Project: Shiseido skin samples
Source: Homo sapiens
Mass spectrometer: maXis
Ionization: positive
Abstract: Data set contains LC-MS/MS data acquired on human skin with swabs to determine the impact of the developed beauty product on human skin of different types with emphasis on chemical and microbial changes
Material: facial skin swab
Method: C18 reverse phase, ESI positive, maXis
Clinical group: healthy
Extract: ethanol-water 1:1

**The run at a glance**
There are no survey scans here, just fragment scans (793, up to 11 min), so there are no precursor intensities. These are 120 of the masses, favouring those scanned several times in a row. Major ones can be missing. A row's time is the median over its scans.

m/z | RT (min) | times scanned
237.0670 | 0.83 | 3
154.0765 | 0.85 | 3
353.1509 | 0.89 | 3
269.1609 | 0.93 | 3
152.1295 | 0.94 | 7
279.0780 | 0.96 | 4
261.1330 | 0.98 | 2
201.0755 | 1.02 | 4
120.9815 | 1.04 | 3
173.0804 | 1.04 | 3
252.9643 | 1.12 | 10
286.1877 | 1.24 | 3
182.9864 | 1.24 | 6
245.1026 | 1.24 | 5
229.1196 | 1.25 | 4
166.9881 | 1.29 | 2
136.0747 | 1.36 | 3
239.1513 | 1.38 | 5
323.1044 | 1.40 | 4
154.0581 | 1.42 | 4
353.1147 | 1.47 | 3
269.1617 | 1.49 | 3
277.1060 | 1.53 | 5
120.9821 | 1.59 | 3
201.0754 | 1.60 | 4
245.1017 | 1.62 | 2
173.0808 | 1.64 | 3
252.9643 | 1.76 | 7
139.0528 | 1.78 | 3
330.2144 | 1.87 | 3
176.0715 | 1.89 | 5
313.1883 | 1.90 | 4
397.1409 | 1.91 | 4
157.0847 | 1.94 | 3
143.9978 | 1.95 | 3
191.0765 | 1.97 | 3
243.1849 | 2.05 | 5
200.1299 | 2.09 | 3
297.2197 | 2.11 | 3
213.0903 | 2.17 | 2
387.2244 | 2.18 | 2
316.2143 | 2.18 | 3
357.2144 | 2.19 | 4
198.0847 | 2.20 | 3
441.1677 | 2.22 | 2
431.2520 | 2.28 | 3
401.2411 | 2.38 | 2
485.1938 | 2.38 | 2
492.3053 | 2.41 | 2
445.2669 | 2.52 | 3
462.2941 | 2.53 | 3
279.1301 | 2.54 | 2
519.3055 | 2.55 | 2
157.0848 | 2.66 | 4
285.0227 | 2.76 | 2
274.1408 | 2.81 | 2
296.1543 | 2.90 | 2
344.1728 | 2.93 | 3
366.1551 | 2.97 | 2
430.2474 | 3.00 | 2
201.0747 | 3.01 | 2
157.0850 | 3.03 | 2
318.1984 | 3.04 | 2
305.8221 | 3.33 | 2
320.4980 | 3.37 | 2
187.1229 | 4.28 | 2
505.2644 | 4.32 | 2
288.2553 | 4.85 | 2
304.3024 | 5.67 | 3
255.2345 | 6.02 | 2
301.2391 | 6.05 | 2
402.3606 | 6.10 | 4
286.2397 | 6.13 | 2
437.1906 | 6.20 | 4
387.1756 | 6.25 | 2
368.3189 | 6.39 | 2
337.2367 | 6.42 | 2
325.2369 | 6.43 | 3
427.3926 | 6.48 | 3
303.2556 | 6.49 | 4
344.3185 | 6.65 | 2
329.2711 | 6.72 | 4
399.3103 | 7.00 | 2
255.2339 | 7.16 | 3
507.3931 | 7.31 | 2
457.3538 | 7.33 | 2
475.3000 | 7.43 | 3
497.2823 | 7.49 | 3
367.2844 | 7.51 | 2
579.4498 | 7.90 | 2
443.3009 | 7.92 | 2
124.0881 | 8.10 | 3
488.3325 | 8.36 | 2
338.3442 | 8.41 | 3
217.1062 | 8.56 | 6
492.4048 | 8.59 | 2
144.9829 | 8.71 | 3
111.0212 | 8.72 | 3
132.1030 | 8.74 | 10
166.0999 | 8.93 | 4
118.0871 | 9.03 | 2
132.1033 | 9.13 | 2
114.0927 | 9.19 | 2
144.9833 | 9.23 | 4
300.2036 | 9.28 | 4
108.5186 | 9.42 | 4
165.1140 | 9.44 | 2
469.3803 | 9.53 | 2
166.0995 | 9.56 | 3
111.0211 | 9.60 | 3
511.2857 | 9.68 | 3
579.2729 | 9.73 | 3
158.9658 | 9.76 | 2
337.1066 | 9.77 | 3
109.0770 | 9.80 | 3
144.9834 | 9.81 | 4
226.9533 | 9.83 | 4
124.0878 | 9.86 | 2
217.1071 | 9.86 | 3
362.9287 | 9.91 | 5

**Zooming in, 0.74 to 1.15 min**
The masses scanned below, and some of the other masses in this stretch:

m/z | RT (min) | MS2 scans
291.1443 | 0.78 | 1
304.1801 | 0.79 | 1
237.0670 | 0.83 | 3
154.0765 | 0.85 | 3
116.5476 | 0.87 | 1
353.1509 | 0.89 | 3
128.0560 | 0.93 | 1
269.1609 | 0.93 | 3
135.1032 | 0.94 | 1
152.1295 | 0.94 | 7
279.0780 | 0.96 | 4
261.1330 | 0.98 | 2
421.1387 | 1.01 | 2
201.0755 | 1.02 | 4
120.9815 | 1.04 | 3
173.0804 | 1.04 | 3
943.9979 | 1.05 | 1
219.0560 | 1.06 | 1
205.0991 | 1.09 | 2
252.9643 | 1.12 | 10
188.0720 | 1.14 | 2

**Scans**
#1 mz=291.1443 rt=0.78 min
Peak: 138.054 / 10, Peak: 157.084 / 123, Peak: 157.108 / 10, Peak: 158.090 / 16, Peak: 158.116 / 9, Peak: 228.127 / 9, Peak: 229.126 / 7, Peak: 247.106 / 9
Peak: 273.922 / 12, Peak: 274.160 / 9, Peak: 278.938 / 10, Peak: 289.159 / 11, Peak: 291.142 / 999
Best ion formula, uncertain: C11H24NaO7+. This ion alone may not settle the call.
Peaks:
- 157.084 C6H14NaO3+
- 291.142 precursor

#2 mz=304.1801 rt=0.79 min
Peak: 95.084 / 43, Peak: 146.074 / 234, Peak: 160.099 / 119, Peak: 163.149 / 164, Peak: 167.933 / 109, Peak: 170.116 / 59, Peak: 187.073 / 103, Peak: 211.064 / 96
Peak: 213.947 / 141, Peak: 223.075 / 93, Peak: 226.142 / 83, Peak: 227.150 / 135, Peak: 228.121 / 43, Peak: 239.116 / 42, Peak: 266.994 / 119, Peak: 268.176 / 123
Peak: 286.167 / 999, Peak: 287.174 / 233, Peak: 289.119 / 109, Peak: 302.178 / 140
No confident match or formula.

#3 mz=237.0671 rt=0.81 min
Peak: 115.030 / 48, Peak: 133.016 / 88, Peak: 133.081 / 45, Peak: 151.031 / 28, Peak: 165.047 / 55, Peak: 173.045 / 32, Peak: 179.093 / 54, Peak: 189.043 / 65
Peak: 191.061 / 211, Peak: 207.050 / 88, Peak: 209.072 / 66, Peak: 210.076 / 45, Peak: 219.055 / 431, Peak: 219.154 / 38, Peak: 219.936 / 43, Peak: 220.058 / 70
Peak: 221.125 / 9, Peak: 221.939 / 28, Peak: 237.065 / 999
Likely formula C14H8N2O2 ([M+H]+, ion C14H9N2O2+). A better scan would help confirm this.
Peaks:
- 191.061 C13H7N2+ (CH2O2 lost)
- 209.072 C13H9N2O+ (CO lost)
- 237.065 precursor
Possible structures for C14H8N2O2 [M+H]+ (probability):
- O=c1[nH]c2cc3c4c(cccc4c2[nH]c1=O)C=C3, p=0.22
- O=c1ccc2nc(O)cc3c4ccccc4n1c23, p=0.09
- O=c1cccc(C#CC#Cc2cccc(=O)[nH]2)[nH]1, p=0.07
- none of these, p=0.62

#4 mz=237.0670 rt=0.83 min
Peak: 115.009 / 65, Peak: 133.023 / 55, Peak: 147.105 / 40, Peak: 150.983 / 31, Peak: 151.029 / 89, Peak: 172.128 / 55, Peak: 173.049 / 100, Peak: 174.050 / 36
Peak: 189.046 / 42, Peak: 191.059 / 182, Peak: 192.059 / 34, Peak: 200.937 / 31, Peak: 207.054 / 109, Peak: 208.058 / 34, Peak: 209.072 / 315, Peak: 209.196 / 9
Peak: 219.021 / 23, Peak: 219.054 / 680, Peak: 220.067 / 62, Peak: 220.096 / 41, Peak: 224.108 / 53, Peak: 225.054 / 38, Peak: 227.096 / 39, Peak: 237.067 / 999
Likely formula C14H8N2O2 ([M+H]+, ion C14H9N2O2+). A better scan would help confirm this.
Peaks:
- 191.059 C13H7N2+ (CH2O2 lost)
- 207.054 C13H7N2O+ (CH2O lost)
- 209.072 C13H9N2O+ (CO lost)
- 237.067 precursor
Possible structures for C14H8N2O2 [M+H]+ (probability):
- O=c1[nH]c2cc3c4c(cccc4c2[nH]c1=O)C=C3, p=0.22
- O=c1ccc2nc(O)cc3c4ccccc4n1c23, p=0.09
- O=c1cccc(C#CC#Cc2cccc(=O)[nH]2)[nH]1, p=0.07
- none of these, p=0.62

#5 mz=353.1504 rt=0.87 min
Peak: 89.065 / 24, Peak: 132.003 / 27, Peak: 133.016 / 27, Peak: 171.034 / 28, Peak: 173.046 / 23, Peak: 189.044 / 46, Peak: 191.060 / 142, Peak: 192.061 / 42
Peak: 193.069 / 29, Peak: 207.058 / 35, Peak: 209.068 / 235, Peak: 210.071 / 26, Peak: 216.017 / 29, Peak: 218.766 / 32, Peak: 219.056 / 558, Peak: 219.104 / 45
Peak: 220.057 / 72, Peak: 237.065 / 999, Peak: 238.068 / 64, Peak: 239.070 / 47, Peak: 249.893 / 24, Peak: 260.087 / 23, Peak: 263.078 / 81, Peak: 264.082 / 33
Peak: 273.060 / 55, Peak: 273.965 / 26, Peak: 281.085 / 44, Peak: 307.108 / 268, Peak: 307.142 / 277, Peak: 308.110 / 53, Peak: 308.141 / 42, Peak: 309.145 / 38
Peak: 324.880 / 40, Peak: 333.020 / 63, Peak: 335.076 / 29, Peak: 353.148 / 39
Best ion formula, uncertain: C20H21N2O4+.
Peaks:
- 191.060 C13H7N2+
- 237.065 C14H9N2O2+
- 307.108 C18H15N2O3+ (C2H6O lost)
- 307.142 C19H19N2O2+ (CH2O2 lost)
- 353.148 precursor

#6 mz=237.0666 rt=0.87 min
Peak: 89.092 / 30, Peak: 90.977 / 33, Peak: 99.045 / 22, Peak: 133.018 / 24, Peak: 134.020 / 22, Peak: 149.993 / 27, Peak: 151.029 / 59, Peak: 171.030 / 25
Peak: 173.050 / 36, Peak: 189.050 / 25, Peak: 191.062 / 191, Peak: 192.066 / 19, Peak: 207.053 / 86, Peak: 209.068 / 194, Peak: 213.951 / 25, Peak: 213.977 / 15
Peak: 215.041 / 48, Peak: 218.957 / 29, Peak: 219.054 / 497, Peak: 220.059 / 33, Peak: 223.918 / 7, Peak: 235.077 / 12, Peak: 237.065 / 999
Likely formula C14H8N2O2 ([M+H]+, ion C14H9N2O2+). A better scan would help confirm this.
Peaks:
- 191.062 C13H7N2+ (CH2O2 lost)
- 207.053 C13H7N2O+ (CH2O lost)
- 237.065 precursor
Possible structures for C14H8N2O2 [M+H]+ (probability):
- O=c1[nH]c2cc3c4c(cccc4c2[nH]c1=O)C=C3, p=0.22
- O=c1ccc2nc(O)cc3c4ccccc4n1c23, p=0.09
- O=c1cccc(C#CC#Cc2cccc(=O)[nH]2)[nH]1, p=0.07
- none of these, p=0.62

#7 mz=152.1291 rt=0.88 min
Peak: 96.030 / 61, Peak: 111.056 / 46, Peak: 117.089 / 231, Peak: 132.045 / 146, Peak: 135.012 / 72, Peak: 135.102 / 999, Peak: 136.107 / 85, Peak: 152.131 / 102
Likely formula C6H14O3 ([M+NH4]+, ion C6H18NO3+). A better scan would help confirm this.
Peaks:
- 135.102 C6H15O3+ (NH3 lost)
Possible structures for C6H14O3 [M+NH4]+ (probability):
- 2-(2-Ethoxyethoxy)ethanol, CCOCCOCCO, p=0.25
- 1,1'-oxydi-2-propanol, CC(O)COCC(C)O, p=0.05
- 3-(3-hydroxypropoxy)propan-1-ol, OCCCOCCCO, p=0.04
- none of these, p=0.66

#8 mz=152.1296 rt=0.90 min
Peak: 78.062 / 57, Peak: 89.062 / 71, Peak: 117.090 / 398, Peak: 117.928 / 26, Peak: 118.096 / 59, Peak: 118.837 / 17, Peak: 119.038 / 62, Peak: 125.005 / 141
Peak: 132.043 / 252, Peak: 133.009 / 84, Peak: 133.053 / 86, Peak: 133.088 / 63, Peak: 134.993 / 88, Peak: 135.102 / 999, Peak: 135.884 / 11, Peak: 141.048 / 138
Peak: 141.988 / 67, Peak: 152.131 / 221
Likely formula C6H14O3 ([M+NH4]+, ion C6H18NO3+). A better scan would help confirm this.
Peaks:
- 117.090 C6H13O2+ (H2O + NH3 lost)
- 135.102 C6H15O3+ (NH3 lost)
Possible structures for C6H14O3 [M+NH4]+ (probability):
- 1,1'-oxydi-2-propanol, CC(O)COCC(C)O, p=0.12
- 2-(2-Ethoxyethoxy)ethanol, CCOCCOCCO, p=0.09
- none of these, p=0.79

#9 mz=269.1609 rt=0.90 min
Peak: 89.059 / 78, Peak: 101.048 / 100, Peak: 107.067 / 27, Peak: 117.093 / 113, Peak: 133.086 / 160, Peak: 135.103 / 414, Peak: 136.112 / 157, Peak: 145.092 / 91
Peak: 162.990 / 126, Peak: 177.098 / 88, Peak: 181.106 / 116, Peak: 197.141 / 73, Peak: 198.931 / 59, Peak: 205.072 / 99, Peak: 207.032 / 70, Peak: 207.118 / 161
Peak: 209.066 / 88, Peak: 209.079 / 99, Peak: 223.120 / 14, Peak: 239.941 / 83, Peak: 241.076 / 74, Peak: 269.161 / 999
Best ion formula, uncertain: C11H25O7+. This ion alone may not settle the call.

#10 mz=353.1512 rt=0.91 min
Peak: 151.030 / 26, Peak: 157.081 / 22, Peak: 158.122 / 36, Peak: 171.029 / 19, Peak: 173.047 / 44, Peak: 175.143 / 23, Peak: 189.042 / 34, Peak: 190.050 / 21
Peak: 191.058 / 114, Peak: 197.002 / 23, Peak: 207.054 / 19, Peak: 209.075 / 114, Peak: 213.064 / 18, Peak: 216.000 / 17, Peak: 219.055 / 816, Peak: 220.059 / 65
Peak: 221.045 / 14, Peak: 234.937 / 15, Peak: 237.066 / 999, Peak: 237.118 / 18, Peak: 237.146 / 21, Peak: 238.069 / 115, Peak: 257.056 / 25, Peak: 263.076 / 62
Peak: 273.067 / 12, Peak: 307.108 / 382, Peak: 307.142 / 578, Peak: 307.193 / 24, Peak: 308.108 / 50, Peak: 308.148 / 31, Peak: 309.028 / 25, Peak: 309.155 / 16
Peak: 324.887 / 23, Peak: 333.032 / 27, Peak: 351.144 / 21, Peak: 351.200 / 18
Best ion formula, uncertain: C20H21N2O4+.
Peaks:
- 237.066 C14H9N2O2+
- 307.108 C18H15N2O3+ (C2H6O lost)
- 307.142 C19H19N2O2+ (CH2O2 lost)

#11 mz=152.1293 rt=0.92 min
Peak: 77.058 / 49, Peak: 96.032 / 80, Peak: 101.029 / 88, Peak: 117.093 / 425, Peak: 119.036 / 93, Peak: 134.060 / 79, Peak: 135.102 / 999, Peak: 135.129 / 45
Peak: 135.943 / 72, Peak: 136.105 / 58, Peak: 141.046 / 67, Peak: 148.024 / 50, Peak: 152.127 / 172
Likely formula C6H14O3 ([M+NH4]+, ion C6H18NO3+). A better scan would help confirm this.
Peaks:
- 77.058 C3H9O2+ (C3H9NO lost)
- 135.102 C6H15O3+ (NH3 lost)
- 152.127 precursor
Possible structures for C6H14O3 [M+NH4]+ (probability):
- 2-(2-Ethoxyethoxy)ethanol, CCOCCOCCO, p=0.25
- 1,1'-oxydi-2-propanol, CC(O)COCC(C)O, p=0.05
- 3-(3-hydroxypropoxy)propan-1-ol, OCCCOCCCO, p=0.04
- none of these, p=0.66

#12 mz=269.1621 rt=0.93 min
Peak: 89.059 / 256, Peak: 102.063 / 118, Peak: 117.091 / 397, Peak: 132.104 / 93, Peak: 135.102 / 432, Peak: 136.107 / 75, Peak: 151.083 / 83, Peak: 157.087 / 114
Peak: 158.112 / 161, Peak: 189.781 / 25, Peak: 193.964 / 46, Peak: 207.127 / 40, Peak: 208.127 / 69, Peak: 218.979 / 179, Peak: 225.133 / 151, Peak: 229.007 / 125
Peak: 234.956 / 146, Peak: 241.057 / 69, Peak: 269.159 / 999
Ranked ion formulas (unconfirmed): C12H21N4O3+, score 0.20. Fragments with one fitting formula: 89.059 C4H9O2+. Commonly read as 89.059 (polyethylene glycol unit), though other structures fit.

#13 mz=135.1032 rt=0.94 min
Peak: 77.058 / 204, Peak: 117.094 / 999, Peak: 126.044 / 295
Appears at about the same time as scan 7, and together they fit one molecule, C6H14O3, as [M+NH4]+ there and [M+H]+ here. So this ion is probably C6H15O3+.

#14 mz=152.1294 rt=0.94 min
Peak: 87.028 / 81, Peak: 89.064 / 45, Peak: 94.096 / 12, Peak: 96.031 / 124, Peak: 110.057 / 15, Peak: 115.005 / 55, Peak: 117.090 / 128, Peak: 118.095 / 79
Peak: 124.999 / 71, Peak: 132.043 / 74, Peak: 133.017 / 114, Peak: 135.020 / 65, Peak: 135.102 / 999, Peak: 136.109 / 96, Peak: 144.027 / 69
Likely formula C6H14O3 ([M+NH4]+, ion C6H18NO3+). A better scan would help confirm this.
Peaks:
- 117.090 C6H13O2+ (H2O + NH3 lost)
- 135.102 C6H15O3+ (NH3 lost)
Possible structures for C6H14O3 [M+NH4]+ (probability):
- 1,1'-oxydi-2-propanol, CC(O)COCC(C)O, p=0.12
- poly(propylene glycol) macromolecule, CC(O)COC(C)CO, p=0.09
- 3-(3-hydroxypropoxy)propan-1-ol, OCCCOCCCO, p=0.05
- none of these, p=0.74

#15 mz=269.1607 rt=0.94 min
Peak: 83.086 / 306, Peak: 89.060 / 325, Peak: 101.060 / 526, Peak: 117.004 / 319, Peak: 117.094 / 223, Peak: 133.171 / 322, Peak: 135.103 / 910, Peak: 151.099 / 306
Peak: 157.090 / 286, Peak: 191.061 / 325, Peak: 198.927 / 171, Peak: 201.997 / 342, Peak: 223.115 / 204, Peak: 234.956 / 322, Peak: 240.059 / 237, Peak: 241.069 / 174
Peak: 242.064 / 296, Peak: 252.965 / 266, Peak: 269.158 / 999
Best ion formula, uncertain: C11H25O7+. This ion alone may not settle the call. Some main peaks are unassigned, so the spectrum may be mixed.

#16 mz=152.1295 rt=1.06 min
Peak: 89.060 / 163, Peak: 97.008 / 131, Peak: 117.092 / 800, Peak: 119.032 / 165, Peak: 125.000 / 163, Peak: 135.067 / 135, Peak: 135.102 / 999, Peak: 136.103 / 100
Best ion formula, uncertain: C6H18NO3+.
Peaks:
- 89.060 C4H9O2+
- 117.092 C6H13O2+ (H2O + NH3 lost)
- 135.102 C6H15O3+ (NH3 lost)

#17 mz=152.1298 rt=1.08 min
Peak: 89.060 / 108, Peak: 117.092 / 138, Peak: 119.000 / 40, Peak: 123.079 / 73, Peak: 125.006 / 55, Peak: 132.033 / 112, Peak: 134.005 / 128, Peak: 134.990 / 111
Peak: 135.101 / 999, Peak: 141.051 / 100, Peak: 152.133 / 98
Likely formula C6H14O3 ([M+NH4]+, ion C6H18NO3+). A better scan would help confirm this.
Peaks:
- 89.060 C4H9O2+
- 117.092 C6H13O2+ (H2O + NH3 lost)
- 135.101 C6H15O3+ (NH3 lost)
Possible structures for C6H14O3 [M+NH4]+ (probability):
- 2-(2-Ethoxyethoxy)ethanol, CCOCCOCCO, p=0.22
- 1,1'-oxydi-2-propanol, CC(O)COCC(C)O, p=0.05
- 3-(3-hydroxypropoxy)propan-1-ol, OCCCOCCCO, p=0.04
- none of these, p=0.69

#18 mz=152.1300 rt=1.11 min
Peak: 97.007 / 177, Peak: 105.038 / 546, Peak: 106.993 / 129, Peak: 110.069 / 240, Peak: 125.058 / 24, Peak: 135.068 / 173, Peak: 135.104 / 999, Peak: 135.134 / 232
Best ion formula, uncertain: C6H18NO3+. A better scan would help confirm this.

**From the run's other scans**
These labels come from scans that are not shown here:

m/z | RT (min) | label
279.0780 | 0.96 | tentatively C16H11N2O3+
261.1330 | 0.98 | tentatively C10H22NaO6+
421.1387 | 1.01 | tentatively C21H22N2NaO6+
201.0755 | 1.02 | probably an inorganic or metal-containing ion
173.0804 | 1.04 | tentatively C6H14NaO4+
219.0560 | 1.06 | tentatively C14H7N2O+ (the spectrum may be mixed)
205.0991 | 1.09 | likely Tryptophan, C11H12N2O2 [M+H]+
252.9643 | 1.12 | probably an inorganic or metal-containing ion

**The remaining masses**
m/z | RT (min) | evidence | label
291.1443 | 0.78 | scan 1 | tentatively C11H24NaO7+
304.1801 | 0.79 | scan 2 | no label
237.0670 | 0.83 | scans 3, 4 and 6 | probably C14H8N2O2 [M+H]+
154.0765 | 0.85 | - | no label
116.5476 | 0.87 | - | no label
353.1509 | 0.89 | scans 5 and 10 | tentatively C20H21N2O4+
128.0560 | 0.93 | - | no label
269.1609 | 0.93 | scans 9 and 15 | tentatively C11H25O7+
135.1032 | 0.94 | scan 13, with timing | probably [M+H]+ of the molecule that gives 152.1295 (C6H14O3)
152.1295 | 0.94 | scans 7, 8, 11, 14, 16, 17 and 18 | probably C6H14O3 [M+NH4]+
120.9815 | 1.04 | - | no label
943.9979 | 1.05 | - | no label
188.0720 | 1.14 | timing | probably [M+H-NH3]+ of the molecule that gives 205.0991 (likely Tryptophan)

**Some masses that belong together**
- At 0.94 min, 2 masses probably come from one molecule, C6H14O3: 152.1295 [M+NH4]+ and 135.1032 [M+H]+.
- At 1.09 min, 2 masses probably come from one molecule, likely Tryptophan (C11H12N2O2): 205.0991 [M+H]+ and 188.0720 [M+H-NH3]+.